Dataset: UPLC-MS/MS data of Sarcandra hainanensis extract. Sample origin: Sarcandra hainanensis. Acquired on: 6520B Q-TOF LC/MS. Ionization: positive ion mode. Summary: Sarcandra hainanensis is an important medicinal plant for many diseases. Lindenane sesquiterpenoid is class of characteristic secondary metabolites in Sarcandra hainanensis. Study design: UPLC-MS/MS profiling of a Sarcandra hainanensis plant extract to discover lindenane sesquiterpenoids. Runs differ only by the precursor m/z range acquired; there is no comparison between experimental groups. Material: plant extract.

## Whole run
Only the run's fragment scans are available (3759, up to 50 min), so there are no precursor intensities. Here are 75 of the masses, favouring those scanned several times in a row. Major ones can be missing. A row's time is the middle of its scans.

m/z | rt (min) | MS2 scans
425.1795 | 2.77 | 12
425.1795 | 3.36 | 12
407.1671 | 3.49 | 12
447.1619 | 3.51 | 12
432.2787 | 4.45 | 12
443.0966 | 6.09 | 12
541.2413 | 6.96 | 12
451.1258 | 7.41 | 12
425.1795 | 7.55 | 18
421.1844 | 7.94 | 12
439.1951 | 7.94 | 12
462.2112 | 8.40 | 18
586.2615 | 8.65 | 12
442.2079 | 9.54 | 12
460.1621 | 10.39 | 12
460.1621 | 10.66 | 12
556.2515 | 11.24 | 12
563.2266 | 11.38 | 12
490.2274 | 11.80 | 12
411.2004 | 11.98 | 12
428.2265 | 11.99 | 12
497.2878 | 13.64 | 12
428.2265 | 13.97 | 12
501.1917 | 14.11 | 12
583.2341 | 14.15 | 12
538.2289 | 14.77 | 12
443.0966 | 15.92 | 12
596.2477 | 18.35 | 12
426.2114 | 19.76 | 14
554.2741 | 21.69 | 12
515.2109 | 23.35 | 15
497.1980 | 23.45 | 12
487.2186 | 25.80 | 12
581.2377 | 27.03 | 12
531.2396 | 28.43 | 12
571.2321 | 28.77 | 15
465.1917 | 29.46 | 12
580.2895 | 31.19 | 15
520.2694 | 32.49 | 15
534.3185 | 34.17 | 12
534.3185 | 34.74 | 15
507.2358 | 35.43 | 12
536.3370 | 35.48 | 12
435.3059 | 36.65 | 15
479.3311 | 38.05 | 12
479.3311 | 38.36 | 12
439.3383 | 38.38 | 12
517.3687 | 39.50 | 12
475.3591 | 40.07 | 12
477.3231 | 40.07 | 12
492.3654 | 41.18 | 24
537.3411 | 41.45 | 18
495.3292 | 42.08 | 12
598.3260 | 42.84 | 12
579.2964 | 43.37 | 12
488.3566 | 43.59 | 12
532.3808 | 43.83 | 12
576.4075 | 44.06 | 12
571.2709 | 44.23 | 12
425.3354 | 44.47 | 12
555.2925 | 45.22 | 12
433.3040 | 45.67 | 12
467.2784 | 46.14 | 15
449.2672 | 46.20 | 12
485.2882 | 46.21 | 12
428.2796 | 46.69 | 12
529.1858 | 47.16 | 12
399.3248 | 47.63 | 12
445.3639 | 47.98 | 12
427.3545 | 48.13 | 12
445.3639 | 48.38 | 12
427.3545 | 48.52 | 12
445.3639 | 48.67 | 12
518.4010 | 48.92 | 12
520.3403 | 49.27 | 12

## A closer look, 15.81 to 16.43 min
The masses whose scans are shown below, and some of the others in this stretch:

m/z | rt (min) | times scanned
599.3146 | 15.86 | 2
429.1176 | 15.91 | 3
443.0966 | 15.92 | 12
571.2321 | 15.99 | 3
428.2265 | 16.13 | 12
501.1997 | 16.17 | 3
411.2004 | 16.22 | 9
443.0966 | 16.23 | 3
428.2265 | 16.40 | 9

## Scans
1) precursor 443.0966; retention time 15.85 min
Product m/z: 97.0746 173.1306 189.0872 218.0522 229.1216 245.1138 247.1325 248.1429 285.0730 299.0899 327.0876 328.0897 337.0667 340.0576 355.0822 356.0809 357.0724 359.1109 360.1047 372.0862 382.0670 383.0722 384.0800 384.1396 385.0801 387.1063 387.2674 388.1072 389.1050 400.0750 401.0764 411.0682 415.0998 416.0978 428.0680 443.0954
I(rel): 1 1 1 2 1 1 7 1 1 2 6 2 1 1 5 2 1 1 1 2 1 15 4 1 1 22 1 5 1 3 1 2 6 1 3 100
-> [M+H]+ of C22H18O10; a weak lead is COc1cc2cc(-c3cc4cc(OC)c(O)c(OC)c4oc3=O)c(=O)oc2c(OC)c1O or something close to it.
Assigned peaks: 285.0730 C16H13O5+; 299.0899 C17H15O5+; 337.0667 C19H13O6+; 355.0822 C19H15O7+ loss of C3H4O3; 359.1109 C19H19O7+ loss of C3O3; 383.0722 C20H15O8+ loss of C2H4O2; 384.0800 C20H16O8+•; 387.1063 C20H19O8+ loss of C2O2; 400.0750 C20H16O9+•; 411.0682 C21H15O9+ loss of CH4O; 415.0998 C21H19O9+ loss of CO; 443.0954 C22H19O10+ precursor
Ranked candidates for C22H18O10 [M+H]+: COc1cc2cc(-c3cc4cc(OC)c(O)c(OC)c4oc3=O)c(=O)oc2c(OC)c1O 41%; other 59%

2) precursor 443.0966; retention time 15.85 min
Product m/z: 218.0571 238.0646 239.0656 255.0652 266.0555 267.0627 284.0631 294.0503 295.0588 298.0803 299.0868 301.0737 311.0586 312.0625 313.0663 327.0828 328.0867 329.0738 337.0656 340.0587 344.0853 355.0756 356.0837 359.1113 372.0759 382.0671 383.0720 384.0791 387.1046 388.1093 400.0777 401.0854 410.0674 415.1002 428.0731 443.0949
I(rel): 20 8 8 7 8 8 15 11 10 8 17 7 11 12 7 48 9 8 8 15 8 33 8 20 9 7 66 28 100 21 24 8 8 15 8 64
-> [M+H]+ of C22H18O10; a weak lead is COc1cc2cc(-c3cc4cc(OC)c(O)c(OC)c4oc3=O)c(=O)oc2c(OC)c1O or something close to it.
Assigned peaks: 218.0571 C12H10O4+•; 255.0652 C15H11O4+; 267.0627 C16H11O4+; 294.0503 C17H10O5+•; 295.0588 C17H11O5+; 312.0625 C17H12O6+•; 327.0828 C18H15O6+; 340.0587 C18H12O7+•; 359.1113 C19H19O7+ loss of C3O3; 383.0720 C20H15O8+ loss of C2H4O2; 384.0791 C20H16O8+•; 387.1046 C20H19O8+ loss of C2O2; 400.0777 C20H16O9+•; 401.0854 C20H17O9+ loss of C2H2O; 415.1002 C21H19O9+ loss of CO; 443.0949 C22H19O10+ precursor
Ranked candidates for C22H18O10 [M+H]+: COc1cc2cc(-c3cc4cc(OC)c(O)c(OC)c4oc3=O)c(=O)oc2c(OC)c1O 41%; other 59%

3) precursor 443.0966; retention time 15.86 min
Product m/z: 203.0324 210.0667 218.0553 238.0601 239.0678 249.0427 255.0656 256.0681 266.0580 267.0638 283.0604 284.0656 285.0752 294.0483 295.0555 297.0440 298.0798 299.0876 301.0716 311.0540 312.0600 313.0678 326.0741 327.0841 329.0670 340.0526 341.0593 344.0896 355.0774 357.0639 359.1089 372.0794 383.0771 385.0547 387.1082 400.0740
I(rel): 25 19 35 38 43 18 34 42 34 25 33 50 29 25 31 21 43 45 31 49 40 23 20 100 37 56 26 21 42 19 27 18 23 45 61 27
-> [M+H]+ of C22H18O10; a weak lead is COc1cc2cc(-c3cc4cc(OC)c(O)c(OC)c4oc3=O)c(=O)oc2c(OC)c1O or something close to it.
Assigned peaks: 203.0324 C11H7O4+; 210.0667 C14H10O2+•; 218.0553 C12H10O4+•; 238.0601 C15H10O3+•; 239.0678 C15H11O3+; 255.0656 C15H11O4+; 266.0580 C16H10O4+•; 267.0638 C16H11O4+; 283.0604 C16H11O5+; 284.0656 C16H12O5+•; 285.0752 C16H13O5+; 298.0798 C17H14O5+•; 299.0876 C17H15O5+; 311.0540 C17H11O6+; 312.0600 C17H12O6+•; 313.0678 C17H13O6+; 327.0841 C18H15O6+; 344.0896 C18H16O7+•; 355.0774 C19H15O7+ loss of C3H4O3; 359.1089 C19H19O7+ loss of C3O3; 372.0794 C19H16O8+•; 383.0771 C20H15O8+ loss of C2H4O2; 385.0547 C19H13O9+ loss of C3H6O; 387.1082 C20H19O8+ loss of C2O2; 400.0740 C20H16O9+•
Ranked candidates for C22H18O10 [M+H]+: COc1cc2cc(-c3cc4cc(OC)c(O)c(OC)c4oc3=O)c(=O)oc2c(OC)c1O 14%; other 86%

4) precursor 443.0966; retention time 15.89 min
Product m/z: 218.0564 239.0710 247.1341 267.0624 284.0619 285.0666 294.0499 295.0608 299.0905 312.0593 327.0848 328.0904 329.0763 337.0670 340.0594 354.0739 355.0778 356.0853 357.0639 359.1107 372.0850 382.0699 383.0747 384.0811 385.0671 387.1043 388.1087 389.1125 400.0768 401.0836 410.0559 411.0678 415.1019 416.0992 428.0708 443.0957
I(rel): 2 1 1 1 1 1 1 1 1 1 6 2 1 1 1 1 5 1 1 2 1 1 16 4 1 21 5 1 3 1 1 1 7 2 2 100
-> [M+H]+ of C22H18O10; a weak lead is COc1cc2cc(-c3cc4cc(OC)c(O)c(OC)c4oc3=O)c(=O)oc2c(OC)c1O or something close to it.
Assigned peaks: 295.0608 C17H11O5+; 299.0905 C17H15O5+; 327.0848 C18H15O6+; 337.0670 C19H13O6+; 355.0778 C19H15O7+ loss of C3H4O3; 359.1107 C19H19O7+ loss of C3O3; 383.0747 C20H15O8+ loss of C2H4O2; 384.0811 C20H16O8+•; 387.1043 C20H19O8+ loss of C2O2; 400.0768 C20H16O9+•; 401.0836 C20H17O9+ loss of C2H2O; 411.0678 C21H15O9+ loss of CH4O; 415.1019 C21H19O9+ loss of CO; 428.0708 C21H16O10+•; 443.0957 C22H19O10+ precursor
Ranked candidates for C22H18O10 [M+H]+: COc1cc2cc(-c3cc4cc(OC)c(O)c(OC)c4oc3=O)c(=O)oc2c(OC)c1O 41%; other 59%

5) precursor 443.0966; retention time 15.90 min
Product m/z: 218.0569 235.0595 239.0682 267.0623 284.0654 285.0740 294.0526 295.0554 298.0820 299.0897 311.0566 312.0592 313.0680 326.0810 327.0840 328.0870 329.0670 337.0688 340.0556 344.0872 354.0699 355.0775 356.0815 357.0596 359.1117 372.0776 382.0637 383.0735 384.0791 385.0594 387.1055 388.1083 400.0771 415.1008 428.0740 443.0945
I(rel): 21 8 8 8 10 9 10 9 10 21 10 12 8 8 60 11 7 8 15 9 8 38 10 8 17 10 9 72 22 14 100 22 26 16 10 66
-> [M+H]+ of C22H18O10; a weak lead is COc1cc2cc(-c3cc4cc(OC)c(O)c(OC)c4oc3=O)c(=O)oc2c(OC)c1O or something close to it.
Assigned peaks: 218.0569 C12H10O4+•; 235.0595 C12H11O5+; 239.0682 C15H11O3+; 267.0623 C16H11O4+; 284.0654 C16H12O5+•; 285.0740 C16H13O5+; 298.0820 C17H14O5+•; 299.0897 C17H15O5+; 312.0592 C17H12O6+•; 313.0680 C17H13O6+; 327.0840 C18H15O6+; 337.0688 C19H13O6+; 340.0556 C18H12O7+•; 355.0775 C19H15O7+ loss of C3H4O3; 357.0596 C18H13O8+ loss of C4H6O2; 359.1117 C19H19O7+ loss of C3O3; 383.0735 C20H15O8+ loss of C2H4O2; 387.1055 C20H19O8+ loss of C2O2; 400.0771 C20H16O9+•; 415.1008 C21H19O9+ loss of CO; 443.0945 C22H19O10+ precursor
Ranked candidates for C22H18O10 [M+H]+: COc1cc2cc(-c3cc4cc(OC)c(O)c(OC)c4oc3=O)c(=O)oc2c(OC)c1O 41%; other 59%

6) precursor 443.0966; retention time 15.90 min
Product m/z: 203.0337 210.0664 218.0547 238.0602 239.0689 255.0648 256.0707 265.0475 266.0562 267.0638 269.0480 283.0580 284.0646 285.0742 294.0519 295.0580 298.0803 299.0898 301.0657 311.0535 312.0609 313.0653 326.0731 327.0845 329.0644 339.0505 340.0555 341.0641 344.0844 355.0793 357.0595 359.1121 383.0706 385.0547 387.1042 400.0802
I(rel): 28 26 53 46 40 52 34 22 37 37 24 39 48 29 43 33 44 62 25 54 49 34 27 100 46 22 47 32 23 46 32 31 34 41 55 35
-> [M+H]+ of C22H18O10; a weak lead is COc1cc2cc(-c3cc4cc(OC)c(O)c(OC)c4oc3=O)c(=O)oc2c(OC)c1O or something close to it.
Assigned peaks: 203.0337 C11H7O4+; 210.0664 C14H10O2+•; 218.0547 C12H10O4+•; 238.0602 C15H10O3+•; 239.0689 C15H11O3+; 255.0648 C15H11O4+; 256.0707 C15H12O4+•; 265.0475 C16H9O4+; 266.0562 C16H10O4+•; 267.0638 C16H11O4+; 283.0580 C16H11O5+; 284.0646 C16H12O5+•; 285.0742 C16H13O5+; 294.0519 C17H10O5+•; 295.0580 C17H11O5+; 298.0803 C17H14O5+•; 299.0898 C17H15O5+; 311.0535 C17H11O6+; 312.0609 C17H12O6+•; 327.0845 C18H15O6+; 329.0644 C17H13O7+; 339.0505 C18H11O7+; 340.0555 C18H12O7+•; 341.0641 C18H13O7+; 355.0793 C19H15O7+ loss of C3H4O3; 357.0595 C18H13O8+ loss of C4H6O2; 359.1121 C19H19O7+ loss of C3O3; 385.0547 C19H13O9+ loss of C3H6O; 387.1042 C20H19O8+ loss of C2O2
Ranked candidates for C22H18O10 [M+H]+: COc1cc2cc(-c3cc4cc(OC)c(O)c(OC)c4oc3=O)c(=O)oc2c(OC)c1O 14%; other 86%

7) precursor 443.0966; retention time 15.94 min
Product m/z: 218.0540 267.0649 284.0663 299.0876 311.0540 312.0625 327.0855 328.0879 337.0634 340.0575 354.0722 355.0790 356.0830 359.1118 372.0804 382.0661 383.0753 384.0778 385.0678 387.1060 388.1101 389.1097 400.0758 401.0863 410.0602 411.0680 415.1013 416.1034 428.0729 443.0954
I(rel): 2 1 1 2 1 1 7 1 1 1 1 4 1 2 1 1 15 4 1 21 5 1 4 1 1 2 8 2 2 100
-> [M+H]+ of C22H18O10; a weak lead is COc1cc2cc(-c3cc4cc(OC)c(O)c(OC)c4oc3=O)c(=O)oc2c(OC)c1O or something close to it.
Assigned peaks: 267.0649 C16H11O4+; 299.0876 C17H15O5+; 311.0540 C17H11O6+; 327.0855 C18H15O6+; 355.0790 C19H15O7+ loss of C3H4O3; 359.1118 C19H19O7+ loss of C3O3; 383.0753 C20H15O8+ loss of C2H4O2; 387.1060 C20H19O8+ loss of C2O2; 400.0758 C20H16O9+•; 411.0680 C21H15O9+ loss of CH4O; 415.1013 C21H19O9+ loss of CO; 428.0729 C21H16O10+•; 443.0954 C22H19O10+ precursor
Ranked candidates for C22H18O10 [M+H]+: COc1cc2cc(-c3cc4cc(OC)c(O)c(OC)c4oc3=O)c(=O)oc2c(OC)c1O 41%; other 59%

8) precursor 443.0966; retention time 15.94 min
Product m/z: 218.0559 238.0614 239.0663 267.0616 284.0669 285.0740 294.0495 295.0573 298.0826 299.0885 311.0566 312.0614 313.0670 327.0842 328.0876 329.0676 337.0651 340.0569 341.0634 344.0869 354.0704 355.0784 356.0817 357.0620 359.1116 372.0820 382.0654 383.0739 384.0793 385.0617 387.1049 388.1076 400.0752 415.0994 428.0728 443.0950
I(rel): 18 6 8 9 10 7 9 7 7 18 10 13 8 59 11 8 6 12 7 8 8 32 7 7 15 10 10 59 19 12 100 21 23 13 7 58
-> [M+H]+ of C22H18O10; a weak lead is COc1cc2cc(-c3cc4cc(OC)c(O)c(OC)c4oc3=O)c(=O)oc2c(OC)c1O or something close to it.
Assigned peaks: 218.0559 C12H10O4+•; 284.0669 C16H12O5+•; 285.0740 C16H13O5+; 295.0573 C17H11O5+; 299.0885 C17H15O5+; 312.0614 C17H12O6+•; 313.0670 C17H13O6+; 327.0842 C18H15O6+; 340.0569 C18H12O7+•; 341.0634 C18H13O7+; 355.0784 C19H15O7+ loss of C3H4O3; 359.1116 C19H19O7+ loss of C3O3; 383.0739 C20H15O8+ loss of C2H4O2; 387.1049 C20H19O8+ loss of C2O2; 400.0752 C20H16O9+•; 415.0994 C21H19O9+ loss of CO; 443.0950 C22H19O10+ precursor
Ranked candidates for C22H18O10 [M+H]+: COc1cc2cc(-c3cc4cc(OC)c(O)c(OC)c4oc3=O)c(=O)oc2c(OC)c1O 41%; other 59%

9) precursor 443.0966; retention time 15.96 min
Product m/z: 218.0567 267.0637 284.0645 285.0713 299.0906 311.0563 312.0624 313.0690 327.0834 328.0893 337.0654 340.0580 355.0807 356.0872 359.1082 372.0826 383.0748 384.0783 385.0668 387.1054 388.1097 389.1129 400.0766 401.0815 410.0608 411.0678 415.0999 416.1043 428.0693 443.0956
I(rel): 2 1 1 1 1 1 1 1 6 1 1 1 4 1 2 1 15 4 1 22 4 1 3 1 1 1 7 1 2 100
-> [M+H]+ of C22H18O10; a weak lead is COc1cc2cc(-c3cc4cc(OC)c(O)c(OC)c4oc3=O)c(=O)oc2c(OC)c1O or something close to it.
Assigned peaks: 299.0906 C17H15O5+; 327.0834 C18H15O6+; 355.0807 C19H15O7+ loss of C3H4O3; 359.1082 C19H19O7+ loss of C3O3; 383.0748 C20H15O8+ loss of C2H4O2; 387.1054 C20H19O8+ loss of C2O2; 400.0766 C20H16O9+•; 415.0999 C21H19O9+ loss of CO; 443.0956 C22H19O10+ precursor
Ranked candidates for C22H18O10 [M+H]+: COc1cc2cc(-c3cc4cc(OC)c(O)c(OC)c4oc3=O)c(=O)oc2c(OC)c1O 41%; other 59%

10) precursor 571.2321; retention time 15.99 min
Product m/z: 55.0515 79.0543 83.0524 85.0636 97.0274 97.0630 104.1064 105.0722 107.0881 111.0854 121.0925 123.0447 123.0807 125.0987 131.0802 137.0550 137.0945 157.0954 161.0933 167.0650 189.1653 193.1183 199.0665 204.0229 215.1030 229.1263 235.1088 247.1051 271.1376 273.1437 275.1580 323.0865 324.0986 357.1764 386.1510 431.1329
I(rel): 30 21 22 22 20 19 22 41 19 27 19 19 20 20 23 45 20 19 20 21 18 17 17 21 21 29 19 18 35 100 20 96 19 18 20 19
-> Fragments with one fitting formula: 131.0802 C5H11N2O2+, 123.0807 C8H11O+, 123.0447 C7H7O2+, 104.1064 C5H14NO+, 79.0543 C6H7+. Possible markers: 104.1064 (choline).

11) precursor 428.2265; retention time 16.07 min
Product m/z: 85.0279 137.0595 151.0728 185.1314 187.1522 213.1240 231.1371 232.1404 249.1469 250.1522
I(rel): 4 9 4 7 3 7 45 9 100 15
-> Ion C21H34NO8+, likely [M+NH4]+ of C21H30O8; structure open.
Assigned peaks: 137.0595 C8H9O2+; 185.1314 C14H17+; 231.1371 C15H19O2+; 249.1469 C15H21O3+

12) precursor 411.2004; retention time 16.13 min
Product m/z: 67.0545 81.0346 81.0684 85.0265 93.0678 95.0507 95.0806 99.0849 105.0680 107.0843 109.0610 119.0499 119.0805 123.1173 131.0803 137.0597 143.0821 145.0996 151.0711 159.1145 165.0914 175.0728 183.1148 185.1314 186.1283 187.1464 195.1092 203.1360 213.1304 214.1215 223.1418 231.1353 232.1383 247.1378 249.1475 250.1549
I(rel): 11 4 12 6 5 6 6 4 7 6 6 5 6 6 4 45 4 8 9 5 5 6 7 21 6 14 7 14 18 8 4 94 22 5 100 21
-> Ion C21H31O8+, likely [M+H]+ of C21H30O8; structure open.
Assigned peaks: 67.0545 C5H7+; 81.0684 C6H9+; 107.0843 C8H11+; 123.1173 C9H15+; 137.0597 C8H9O2+; 145.0996 C11H13+; 165.0914 C10H13O2+; 183.1148 C14H15+; 185.1314 C14H17+; 187.1464 C14H19+; 231.1353 C15H19O2+; 249.1475 C15H21O3+; 250.1549 C15H22O3+•
Ranked candidates for C21H30O8 [M+H]+: CC1=CCC2C1C1OC(=O)C(C)=C1CCC2(C)OC1OC(CO)C(O)C(O)C1O 9%; Hedyosumin E, CC1=CCC2C1CC1=C(C)C(=O)OC1CC2(C)OC1OC(CO)C(O)C(O)C1O 5%; C=C(C(=O)OC1OC(CO)C(O)C(O)C1O)C1CC(=O)C2(C)CCCC(C)=C2C1 4%; other 82%

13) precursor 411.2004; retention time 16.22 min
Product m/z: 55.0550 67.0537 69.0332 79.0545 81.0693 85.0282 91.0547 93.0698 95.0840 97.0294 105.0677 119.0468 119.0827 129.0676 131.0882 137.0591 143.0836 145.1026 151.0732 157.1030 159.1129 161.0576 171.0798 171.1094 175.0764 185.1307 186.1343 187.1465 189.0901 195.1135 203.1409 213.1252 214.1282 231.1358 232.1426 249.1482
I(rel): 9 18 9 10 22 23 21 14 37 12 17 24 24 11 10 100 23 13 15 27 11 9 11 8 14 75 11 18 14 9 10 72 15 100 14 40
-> Ion C21H31O8+, likely [M+H]+ of C21H30O8; structure open.
Assigned peaks: 55.0550 C4H7+; 67.0537 C5H7+; 69.0332 C4H5O+; 79.0545 C6H7+; 81.0693 C6H9+; 85.0282 C4H5O2+; 91.0547 C7H7+; 93.0698 C7H9+; 95.0840 C7H11+; 137.0591 C8H9O2+; 143.0836 C11H11+; 171.0798 C12H11O+; 185.1307 C14H17+; 187.1465 C14H19+; 189.0901 C12H13O2+; 203.1409 C14H19O+; 213.1252 C15H17O+; 231.1358 C15H19O2+; 249.1482 C15H21O3+

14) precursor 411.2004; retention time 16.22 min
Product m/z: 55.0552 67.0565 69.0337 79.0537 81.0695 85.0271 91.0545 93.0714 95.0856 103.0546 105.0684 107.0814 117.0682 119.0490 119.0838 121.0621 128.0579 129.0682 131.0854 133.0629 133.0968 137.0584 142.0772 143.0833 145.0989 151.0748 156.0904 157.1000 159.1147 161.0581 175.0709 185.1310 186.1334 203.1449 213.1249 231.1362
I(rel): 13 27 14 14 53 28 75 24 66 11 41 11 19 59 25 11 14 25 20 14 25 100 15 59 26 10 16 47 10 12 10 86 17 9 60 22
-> Ion C21H31O8+, likely [M+H]+ of C21H30O8; structure open. Class: Prenol lipids.
Assigned peaks: 55.0552 C4H7+; 69.0337 C4H5O+; 79.0537 C6H7+; 81.0695 C6H9+; 85.0271 C4H5O2+; 91.0545 C7H7+; 95.0856 C7H11+; 103.0546 C8H7+; 105.0684 C8H9+; 117.0682 C9H9+; 119.0490 C8H7O+; 119.0838 C9H11+; 129.0682 C10H9+; 131.0854 C10H11+; 133.0629 C9H9O+; 137.0584 C8H9O2+; 142.0772 C11H10+•; 151.0748 C9H11O2+; 157.1000 C12H13+; 161.0581 C10H9O2+; 185.1310 C14H17+; 213.1249 C15H17O+; 231.1362 C15H19O2+

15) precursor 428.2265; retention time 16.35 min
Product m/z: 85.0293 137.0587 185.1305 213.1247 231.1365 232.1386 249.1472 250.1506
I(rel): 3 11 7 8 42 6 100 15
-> Ion C21H34NO8+, likely [M+NH4]+ of C21H30O8; structure open.
Assigned peaks: 137.0587 C8H9O2+; 185.1305 C14H17+; 213.1247 C15H17O+; 231.1365 C15H19O2+; 249.1472 C15H21O3+

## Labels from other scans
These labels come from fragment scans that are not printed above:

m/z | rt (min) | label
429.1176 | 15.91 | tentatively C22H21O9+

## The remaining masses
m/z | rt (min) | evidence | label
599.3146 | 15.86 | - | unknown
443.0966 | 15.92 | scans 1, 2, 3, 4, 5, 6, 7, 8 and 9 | tentatively COc1cc2cc(-c3cc4cc(OC)c(O)c(OC)c4oc3=O)c(=O)oc2c(OC)c1O or an isomer, C22H18O10 [M+H]+
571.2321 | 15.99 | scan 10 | unknown
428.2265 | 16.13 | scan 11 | probably C21H30O8 [M+NH4]+
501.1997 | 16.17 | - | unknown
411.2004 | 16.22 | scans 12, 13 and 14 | probably C21H30O8 [M+H]+
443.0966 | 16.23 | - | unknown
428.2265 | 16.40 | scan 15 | probably C21H30O8 [M+NH4]+